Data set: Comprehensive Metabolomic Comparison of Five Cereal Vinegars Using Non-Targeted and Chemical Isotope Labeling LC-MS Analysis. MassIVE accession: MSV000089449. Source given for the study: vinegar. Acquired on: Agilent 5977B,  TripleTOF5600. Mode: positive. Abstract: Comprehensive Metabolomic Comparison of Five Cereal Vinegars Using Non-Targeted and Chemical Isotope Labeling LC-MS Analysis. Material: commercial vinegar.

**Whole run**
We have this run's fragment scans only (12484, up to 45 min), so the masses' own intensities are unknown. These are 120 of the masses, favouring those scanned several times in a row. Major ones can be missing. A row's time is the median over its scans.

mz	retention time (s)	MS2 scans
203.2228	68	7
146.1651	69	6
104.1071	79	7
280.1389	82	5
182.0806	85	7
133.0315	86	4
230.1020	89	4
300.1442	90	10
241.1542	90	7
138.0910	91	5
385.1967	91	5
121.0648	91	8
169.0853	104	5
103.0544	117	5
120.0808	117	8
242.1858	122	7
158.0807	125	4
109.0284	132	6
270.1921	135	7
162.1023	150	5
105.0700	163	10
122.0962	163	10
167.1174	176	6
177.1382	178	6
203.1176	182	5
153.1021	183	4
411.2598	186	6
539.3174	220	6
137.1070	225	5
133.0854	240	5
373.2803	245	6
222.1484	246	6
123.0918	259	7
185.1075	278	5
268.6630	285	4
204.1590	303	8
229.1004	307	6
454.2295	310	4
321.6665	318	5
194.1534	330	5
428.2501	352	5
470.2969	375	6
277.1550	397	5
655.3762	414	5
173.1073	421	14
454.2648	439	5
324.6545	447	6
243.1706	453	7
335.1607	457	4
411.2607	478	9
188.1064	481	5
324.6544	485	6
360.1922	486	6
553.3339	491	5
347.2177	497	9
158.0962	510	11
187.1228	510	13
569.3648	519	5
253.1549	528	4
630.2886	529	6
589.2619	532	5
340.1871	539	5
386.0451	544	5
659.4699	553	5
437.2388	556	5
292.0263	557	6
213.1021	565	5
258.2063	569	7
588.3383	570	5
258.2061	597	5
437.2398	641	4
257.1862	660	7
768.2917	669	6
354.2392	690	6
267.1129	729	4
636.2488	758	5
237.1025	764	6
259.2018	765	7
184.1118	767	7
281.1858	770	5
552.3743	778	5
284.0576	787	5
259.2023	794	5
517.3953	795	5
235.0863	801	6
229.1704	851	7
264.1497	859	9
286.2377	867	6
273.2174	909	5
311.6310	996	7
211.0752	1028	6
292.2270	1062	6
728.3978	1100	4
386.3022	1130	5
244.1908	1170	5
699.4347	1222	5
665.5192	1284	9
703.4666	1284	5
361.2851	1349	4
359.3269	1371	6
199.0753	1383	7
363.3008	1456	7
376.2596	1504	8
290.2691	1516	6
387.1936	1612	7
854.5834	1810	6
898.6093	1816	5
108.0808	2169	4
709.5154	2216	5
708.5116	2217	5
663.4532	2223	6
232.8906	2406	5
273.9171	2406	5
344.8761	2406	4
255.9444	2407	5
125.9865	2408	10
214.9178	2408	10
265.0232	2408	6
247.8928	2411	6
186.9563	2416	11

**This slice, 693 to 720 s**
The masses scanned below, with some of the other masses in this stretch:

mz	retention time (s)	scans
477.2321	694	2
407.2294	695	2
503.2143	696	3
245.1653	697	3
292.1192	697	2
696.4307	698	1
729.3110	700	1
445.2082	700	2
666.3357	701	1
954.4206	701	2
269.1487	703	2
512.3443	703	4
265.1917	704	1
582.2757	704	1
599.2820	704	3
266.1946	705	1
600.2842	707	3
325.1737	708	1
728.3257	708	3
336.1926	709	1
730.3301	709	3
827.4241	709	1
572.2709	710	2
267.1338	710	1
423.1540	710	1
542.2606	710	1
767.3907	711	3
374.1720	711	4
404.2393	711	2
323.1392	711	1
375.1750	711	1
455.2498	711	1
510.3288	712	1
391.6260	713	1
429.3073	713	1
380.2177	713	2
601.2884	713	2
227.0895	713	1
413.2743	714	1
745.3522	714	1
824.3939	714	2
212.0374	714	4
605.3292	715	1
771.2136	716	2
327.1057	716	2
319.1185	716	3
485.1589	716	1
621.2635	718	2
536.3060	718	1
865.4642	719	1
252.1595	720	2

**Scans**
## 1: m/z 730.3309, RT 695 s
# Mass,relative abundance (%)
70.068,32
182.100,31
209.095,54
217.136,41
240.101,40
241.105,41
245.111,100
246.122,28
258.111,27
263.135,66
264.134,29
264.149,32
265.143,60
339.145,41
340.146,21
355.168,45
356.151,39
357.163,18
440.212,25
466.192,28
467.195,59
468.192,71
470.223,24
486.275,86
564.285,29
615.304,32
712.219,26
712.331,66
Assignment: Formula C38H44FN7O7 ([M+H]+), rings plus double bonds: 20. No structure assigned.
Assigned peaks:
  m/z 217.136 C10H18FN2O2+
  m/z 245.111 C5H17N4O7+
  m/z 263.135 C9H19N4O5+
  m/z 466.192 C29H25FN3O2+
  m/z 712.331 C38H43FN7O6+ loss of H2O

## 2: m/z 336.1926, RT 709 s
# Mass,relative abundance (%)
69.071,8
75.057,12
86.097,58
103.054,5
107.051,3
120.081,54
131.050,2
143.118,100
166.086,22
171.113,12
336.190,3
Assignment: C17H26N3O4+; most likely C17H25N3O4 as [M+H]+. No structure assigned.
Assigned peaks:
  m/z 69.071 C5H9+
  m/z 86.097 C5H12N+
  m/z 103.054 C8H7+
  m/z 120.081 C8H10N+
  m/z 143.118 C7H15N2O+
  m/z 166.086 C9H12NO2+
  m/z 171.113 C8H15N2O2+
  m/z 336.190 precursor
Candidates for C17H25N3O4 [M+H]+, with the chance of each:
  Gly-Ile-Phe, CCC(C)C(NC(=O)CN)C(=O)NC(Cc1ccccc1)C(=O)O: 0.22
  Gly-Leu-Phe, CC(C)CC(NC(=O)CN)C(=O)NC(Cc1ccccc1)C(=O)O: 0.19
  not listed: 0.59

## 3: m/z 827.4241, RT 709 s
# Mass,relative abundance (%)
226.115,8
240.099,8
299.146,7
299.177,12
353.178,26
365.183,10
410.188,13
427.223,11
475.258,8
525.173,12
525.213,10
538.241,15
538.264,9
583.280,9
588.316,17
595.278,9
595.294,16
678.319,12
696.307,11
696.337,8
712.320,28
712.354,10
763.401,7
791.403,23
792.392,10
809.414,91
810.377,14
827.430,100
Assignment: Precursor loses H2O to 809.414, H2O + NH3 to 792.392, 2 H2O to 791.403.

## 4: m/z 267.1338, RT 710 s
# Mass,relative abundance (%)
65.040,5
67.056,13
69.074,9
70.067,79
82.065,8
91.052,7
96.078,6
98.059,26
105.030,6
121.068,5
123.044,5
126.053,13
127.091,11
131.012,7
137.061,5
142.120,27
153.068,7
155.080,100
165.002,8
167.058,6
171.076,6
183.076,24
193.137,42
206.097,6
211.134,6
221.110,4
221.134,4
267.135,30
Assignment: Tentative composition C13H19N2O4+. This spectrum alone may not be enough to confirm it.

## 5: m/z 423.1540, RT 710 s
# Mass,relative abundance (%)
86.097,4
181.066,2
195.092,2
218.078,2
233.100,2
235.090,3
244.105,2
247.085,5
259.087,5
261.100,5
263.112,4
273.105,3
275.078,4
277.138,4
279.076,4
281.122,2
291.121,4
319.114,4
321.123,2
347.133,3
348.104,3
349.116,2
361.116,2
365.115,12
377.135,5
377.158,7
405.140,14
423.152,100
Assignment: Tentative composition C23H23N2O6+.
Assigned peaks:
  m/z 86.097 C5H12N+
  m/z 181.066 C13H9O+
  m/z 195.092 C13H11N2+
  m/z 244.105 C10H16N2O5+•
  m/z 247.085 C13H13NO4+•
  m/z 259.087 C17H11N2O+
  m/z 275.078 C14H13NO5+•
  m/z 279.076 C16H11N2O3+
  m/z 281.122 C21H15N+•
  m/z 291.121 C16H19O5+
  m/z 321.123 C19H17N2O3+
  m/z 349.116 C20H17N2O4+ loss of C3H6O2
  m/z 361.116 C21H17N2O4+ loss of C2H6O2
  m/z 365.115 C20H17N2O5+ loss of C3H6O
  m/z 423.152 precursor

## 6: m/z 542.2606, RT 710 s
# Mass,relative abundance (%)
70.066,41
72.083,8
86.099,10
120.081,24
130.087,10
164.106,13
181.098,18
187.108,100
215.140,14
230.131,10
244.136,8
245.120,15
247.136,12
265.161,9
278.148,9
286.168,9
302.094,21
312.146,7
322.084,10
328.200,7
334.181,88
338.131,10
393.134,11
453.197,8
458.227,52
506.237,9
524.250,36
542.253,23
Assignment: Precursor loses H2O to 524.250. Small ions: 120.081 C8H10N+, 70.066 C4H8N+. Commonly read as 120.081 (phenylalanine immonium), 70.066 (proline immonium), though other structures fit.

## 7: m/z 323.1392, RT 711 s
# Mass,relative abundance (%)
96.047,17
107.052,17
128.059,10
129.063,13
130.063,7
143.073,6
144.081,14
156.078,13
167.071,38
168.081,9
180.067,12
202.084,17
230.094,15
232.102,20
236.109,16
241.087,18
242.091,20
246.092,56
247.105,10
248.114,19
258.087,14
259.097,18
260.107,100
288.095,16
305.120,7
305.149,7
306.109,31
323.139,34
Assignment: Tentative composition C19H19N2O3+.
Assigned peaks:
  m/z 144.081 C10H10N+
  m/z 167.071 C9H11O3+
  m/z 168.081 C12H10N+
  m/z 180.067 C12H8N2+•
  m/z 230.094 C14H14O3+•
  m/z 241.087 C15H13O3+ loss of C4H6N2
  m/z 246.092 C17H12NO+ loss of C2H7NO2
  m/z 248.114 C13H16N2O3+•
  m/z 260.107 C18H14NO+ loss of CH5NO2
  m/z 323.139 precursor

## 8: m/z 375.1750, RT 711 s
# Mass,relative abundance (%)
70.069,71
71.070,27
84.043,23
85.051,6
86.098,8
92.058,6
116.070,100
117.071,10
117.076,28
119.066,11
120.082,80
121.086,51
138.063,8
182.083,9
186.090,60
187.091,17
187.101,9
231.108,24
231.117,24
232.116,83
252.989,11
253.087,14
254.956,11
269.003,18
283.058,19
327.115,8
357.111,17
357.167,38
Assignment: The ion is C19H24N3O5+. The selected precursor is its M+1 isotope peak.

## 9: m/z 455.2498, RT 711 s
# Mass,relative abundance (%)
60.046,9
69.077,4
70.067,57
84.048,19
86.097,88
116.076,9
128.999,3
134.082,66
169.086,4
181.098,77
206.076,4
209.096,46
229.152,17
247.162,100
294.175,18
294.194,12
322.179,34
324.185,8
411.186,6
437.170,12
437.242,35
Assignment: Precursor loses H2O to 437.242. Small ions: 134.082 C5H12NO3+, 86.097 C5H12N+. Commonly read as 86.097 (leucine or isoleucine immonium), though other structures fit.

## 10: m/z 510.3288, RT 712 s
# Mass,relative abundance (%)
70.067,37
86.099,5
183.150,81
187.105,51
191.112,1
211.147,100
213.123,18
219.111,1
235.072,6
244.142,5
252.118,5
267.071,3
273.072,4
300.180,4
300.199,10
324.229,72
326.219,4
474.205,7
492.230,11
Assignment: C25H44N5O6+; most likely C25H43N5O6 as [M+H]+. No structure assigned.

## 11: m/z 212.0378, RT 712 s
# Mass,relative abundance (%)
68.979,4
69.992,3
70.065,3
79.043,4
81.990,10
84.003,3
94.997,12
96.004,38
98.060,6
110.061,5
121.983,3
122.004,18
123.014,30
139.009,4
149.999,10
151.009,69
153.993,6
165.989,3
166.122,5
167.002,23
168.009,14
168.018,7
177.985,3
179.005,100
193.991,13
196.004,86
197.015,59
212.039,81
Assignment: C9H10NO3S+; most likely C9H9NO3S as [M+H]+. No structure assigned.
Assigned peaks:
  m/z 68.979 C3HS+
  m/z 96.004 C5H4S+•
  m/z 98.060 C5H8NO+
  m/z 110.061 C6H8NO+
  m/z 123.014 C6H5NS+•
  m/z 151.009 C7H5NOS+•
  m/z 179.005 C8H5NO2S+•
  m/z 197.015 C8H7NO3S+•
  m/z 212.039 precursor

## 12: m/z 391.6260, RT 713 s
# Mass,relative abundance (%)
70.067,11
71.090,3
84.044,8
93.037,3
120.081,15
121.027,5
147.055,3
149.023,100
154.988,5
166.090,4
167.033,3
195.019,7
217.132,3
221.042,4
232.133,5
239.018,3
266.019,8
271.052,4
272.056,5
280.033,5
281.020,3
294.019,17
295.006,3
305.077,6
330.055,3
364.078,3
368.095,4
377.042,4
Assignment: Small ions: 120.081 C8H10N+, 84.044 C4H6NO+. Commonly read as 120.081 (phenylalanine immonium), though other structures fit.

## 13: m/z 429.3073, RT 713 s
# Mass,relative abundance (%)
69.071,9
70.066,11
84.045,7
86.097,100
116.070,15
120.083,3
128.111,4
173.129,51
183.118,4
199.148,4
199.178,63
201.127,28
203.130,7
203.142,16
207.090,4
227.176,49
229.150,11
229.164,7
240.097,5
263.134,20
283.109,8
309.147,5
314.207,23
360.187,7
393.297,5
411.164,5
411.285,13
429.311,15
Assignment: C21H41N4O5+; most likely C21H40N4O5 as [M+H]+. No structure assigned.
Assigned peaks:
  m/z 70.066 C4H8N+
  m/z 84.045 C4H6NO+
  m/z 86.097 C5H12N+
  m/z 173.129 C8H17N2O2+
  m/z 183.118 C14H15+
  m/z 199.148 C15H19+
  m/z 201.127 C14H17O+
  m/z 207.090 C14H11N2+
  m/z 227.176 C12H23N2O2+
  m/z 263.134 C9H19N4O5+
  m/z 314.207 C15H28N3O4+
  m/z 429.311 precursor

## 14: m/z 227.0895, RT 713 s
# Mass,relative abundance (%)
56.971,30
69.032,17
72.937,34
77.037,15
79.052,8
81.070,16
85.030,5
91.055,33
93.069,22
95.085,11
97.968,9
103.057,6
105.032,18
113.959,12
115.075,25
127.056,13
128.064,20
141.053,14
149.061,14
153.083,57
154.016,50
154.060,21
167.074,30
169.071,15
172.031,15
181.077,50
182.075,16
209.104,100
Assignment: Small ions: 95.085 C7H11+, 91.055 C7H7+, 81.070 C6H9+. Commonly read as 91.055 (benzyl or tropylium), though other structures fit.

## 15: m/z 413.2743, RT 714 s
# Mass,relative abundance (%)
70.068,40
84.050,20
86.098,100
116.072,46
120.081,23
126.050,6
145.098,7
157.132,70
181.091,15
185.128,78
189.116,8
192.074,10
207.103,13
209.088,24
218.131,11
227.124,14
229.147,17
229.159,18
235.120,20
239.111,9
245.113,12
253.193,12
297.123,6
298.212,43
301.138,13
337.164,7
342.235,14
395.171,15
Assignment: Small ions: 120.081 C8H10N+, 86.098 C5H12N+. Commonly read as 120.081 (phenylalanine immonium), 86.098 (leucine or isoleucine immonium), though other structures fit.

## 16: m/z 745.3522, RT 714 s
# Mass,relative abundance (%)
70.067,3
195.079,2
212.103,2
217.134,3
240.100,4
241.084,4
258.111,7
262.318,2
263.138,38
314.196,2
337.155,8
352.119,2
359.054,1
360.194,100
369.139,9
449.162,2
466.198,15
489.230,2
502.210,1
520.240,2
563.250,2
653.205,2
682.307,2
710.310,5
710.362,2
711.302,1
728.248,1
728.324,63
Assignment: C34H49N8O11+; most likely C34H45N7O11 as [M+NH4]+. No structure assigned. Likely class: Polypeptides.
Assigned peaks:
  m/z 337.155 C20H21N2O3+
  m/z 466.198 C25H28N3O6+
  m/z 710.310 C34H44N7O10+ loss of H2O + NH3
  m/z 728.324 C34H46N7O11+ loss of NH3

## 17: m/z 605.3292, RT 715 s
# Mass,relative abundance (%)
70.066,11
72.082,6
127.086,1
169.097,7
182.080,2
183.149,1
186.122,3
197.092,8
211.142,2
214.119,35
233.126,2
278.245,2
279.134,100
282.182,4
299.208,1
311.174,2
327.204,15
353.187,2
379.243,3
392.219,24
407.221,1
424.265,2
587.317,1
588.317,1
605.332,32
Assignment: C29H45N6O8+; most likely C29H44N6O8 as [M+H]+. No structure assigned. Likely class: Polypeptides.
Assigned peaks:
  m/z 72.082 C4H10N+
  m/z 169.097 C8H13N2O2+
  m/z 197.092 C9H13N2O3+
  m/z 214.119 C9H16N3O3+
  m/z 282.182 C14H24N3O3+
  m/z 327.204 C15H27N4O4+
  m/z 392.219 C20H30N3O5+
  m/z 605.332 precursor

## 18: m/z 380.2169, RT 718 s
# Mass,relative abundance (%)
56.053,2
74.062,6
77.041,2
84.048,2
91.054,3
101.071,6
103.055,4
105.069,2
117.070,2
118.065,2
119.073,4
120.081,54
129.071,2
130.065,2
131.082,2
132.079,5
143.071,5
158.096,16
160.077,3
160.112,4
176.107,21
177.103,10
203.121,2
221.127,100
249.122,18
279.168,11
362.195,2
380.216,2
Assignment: Tentatively Thr-Phe-Leu, CC(C)CC(NC(=O)C(Cc1ccccc1)NC(=O)C(N)C(C)O)C(=O)O or a related isomer (C19H29N3O5, [M+H]+). Likely class: Polypeptides.
Assigned peaks:
  m/z 101.071 C4H9N2O+
  m/z 120.081 C8H10N+
  m/z 143.071 C7H11O3+
  m/z 158.096 C11H12N+
  m/z 176.107 C11H14NO+
  m/z 177.103 C10H13N2O+
  m/z 221.127 C12H17N2O2+
  m/z 249.122 C13H17N2O3+
  m/z 380.216 precursor
Candidates for C19H29N3O5 [M+H]+, with the chance of each:
  Thr-Phe-Leu, CC(C)CC(NC(=O)C(Cc1ccccc1)NC(=O)C(N)C(C)O)C(=O)O: 0.22
  Thr-Phe-Ile, CCC(C)C(NC(=O)C(Cc1ccccc1)NC(=O)C(N)C(C)O)C(=O)O: 0.09
  not listed: 0.69

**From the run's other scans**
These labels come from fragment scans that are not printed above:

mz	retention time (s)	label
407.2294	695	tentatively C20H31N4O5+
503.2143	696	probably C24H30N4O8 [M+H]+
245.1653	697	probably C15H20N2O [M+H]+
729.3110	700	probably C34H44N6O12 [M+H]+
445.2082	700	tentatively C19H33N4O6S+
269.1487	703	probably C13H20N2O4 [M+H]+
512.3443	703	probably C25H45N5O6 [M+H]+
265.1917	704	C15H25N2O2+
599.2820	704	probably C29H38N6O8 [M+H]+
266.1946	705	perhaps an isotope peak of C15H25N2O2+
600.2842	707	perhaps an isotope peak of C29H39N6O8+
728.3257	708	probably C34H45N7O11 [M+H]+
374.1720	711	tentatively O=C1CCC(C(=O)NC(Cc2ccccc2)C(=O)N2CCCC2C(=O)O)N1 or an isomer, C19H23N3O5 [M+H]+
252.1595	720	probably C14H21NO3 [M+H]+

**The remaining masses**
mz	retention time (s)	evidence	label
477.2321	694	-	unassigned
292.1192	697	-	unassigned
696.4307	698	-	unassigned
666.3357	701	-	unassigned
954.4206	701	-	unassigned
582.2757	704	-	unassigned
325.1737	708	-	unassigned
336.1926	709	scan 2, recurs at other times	probably C17H25N3O4 [M+H]+ (perhaps background, or a peak's tail)
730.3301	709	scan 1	probably C38H44FN7O7 [M+H]+
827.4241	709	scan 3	unassigned
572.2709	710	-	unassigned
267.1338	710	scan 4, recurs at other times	tentatively C13H19N2O4+ (perhaps background, or a peak's tail)
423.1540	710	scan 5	tentatively C23H23N2O6+
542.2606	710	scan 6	unassigned
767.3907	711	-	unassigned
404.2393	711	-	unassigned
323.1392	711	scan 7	tentatively C19H19N2O3+
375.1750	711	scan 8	perhaps an isotope peak of C19H24N3O5+
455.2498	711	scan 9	unassigned
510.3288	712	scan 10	probably C25H43N5O6 [M+H]+
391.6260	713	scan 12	unassigned
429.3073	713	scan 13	probably C21H40N4O5 [M+H]+
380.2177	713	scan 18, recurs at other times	tentatively Thr-Phe-Leu or an isomer, C19H29N3O5 [M+H]+ (perhaps background, or a peak's tail)
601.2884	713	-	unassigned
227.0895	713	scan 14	unassigned
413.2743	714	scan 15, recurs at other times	unassigned (perhaps background, or a peak's tail)
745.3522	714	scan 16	probably C34H45N7O11 [M+NH4]+
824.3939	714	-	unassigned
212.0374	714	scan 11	probably C9H9NO3S [M+H]+
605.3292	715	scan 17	probably C29H44N6O8 [M+H]+
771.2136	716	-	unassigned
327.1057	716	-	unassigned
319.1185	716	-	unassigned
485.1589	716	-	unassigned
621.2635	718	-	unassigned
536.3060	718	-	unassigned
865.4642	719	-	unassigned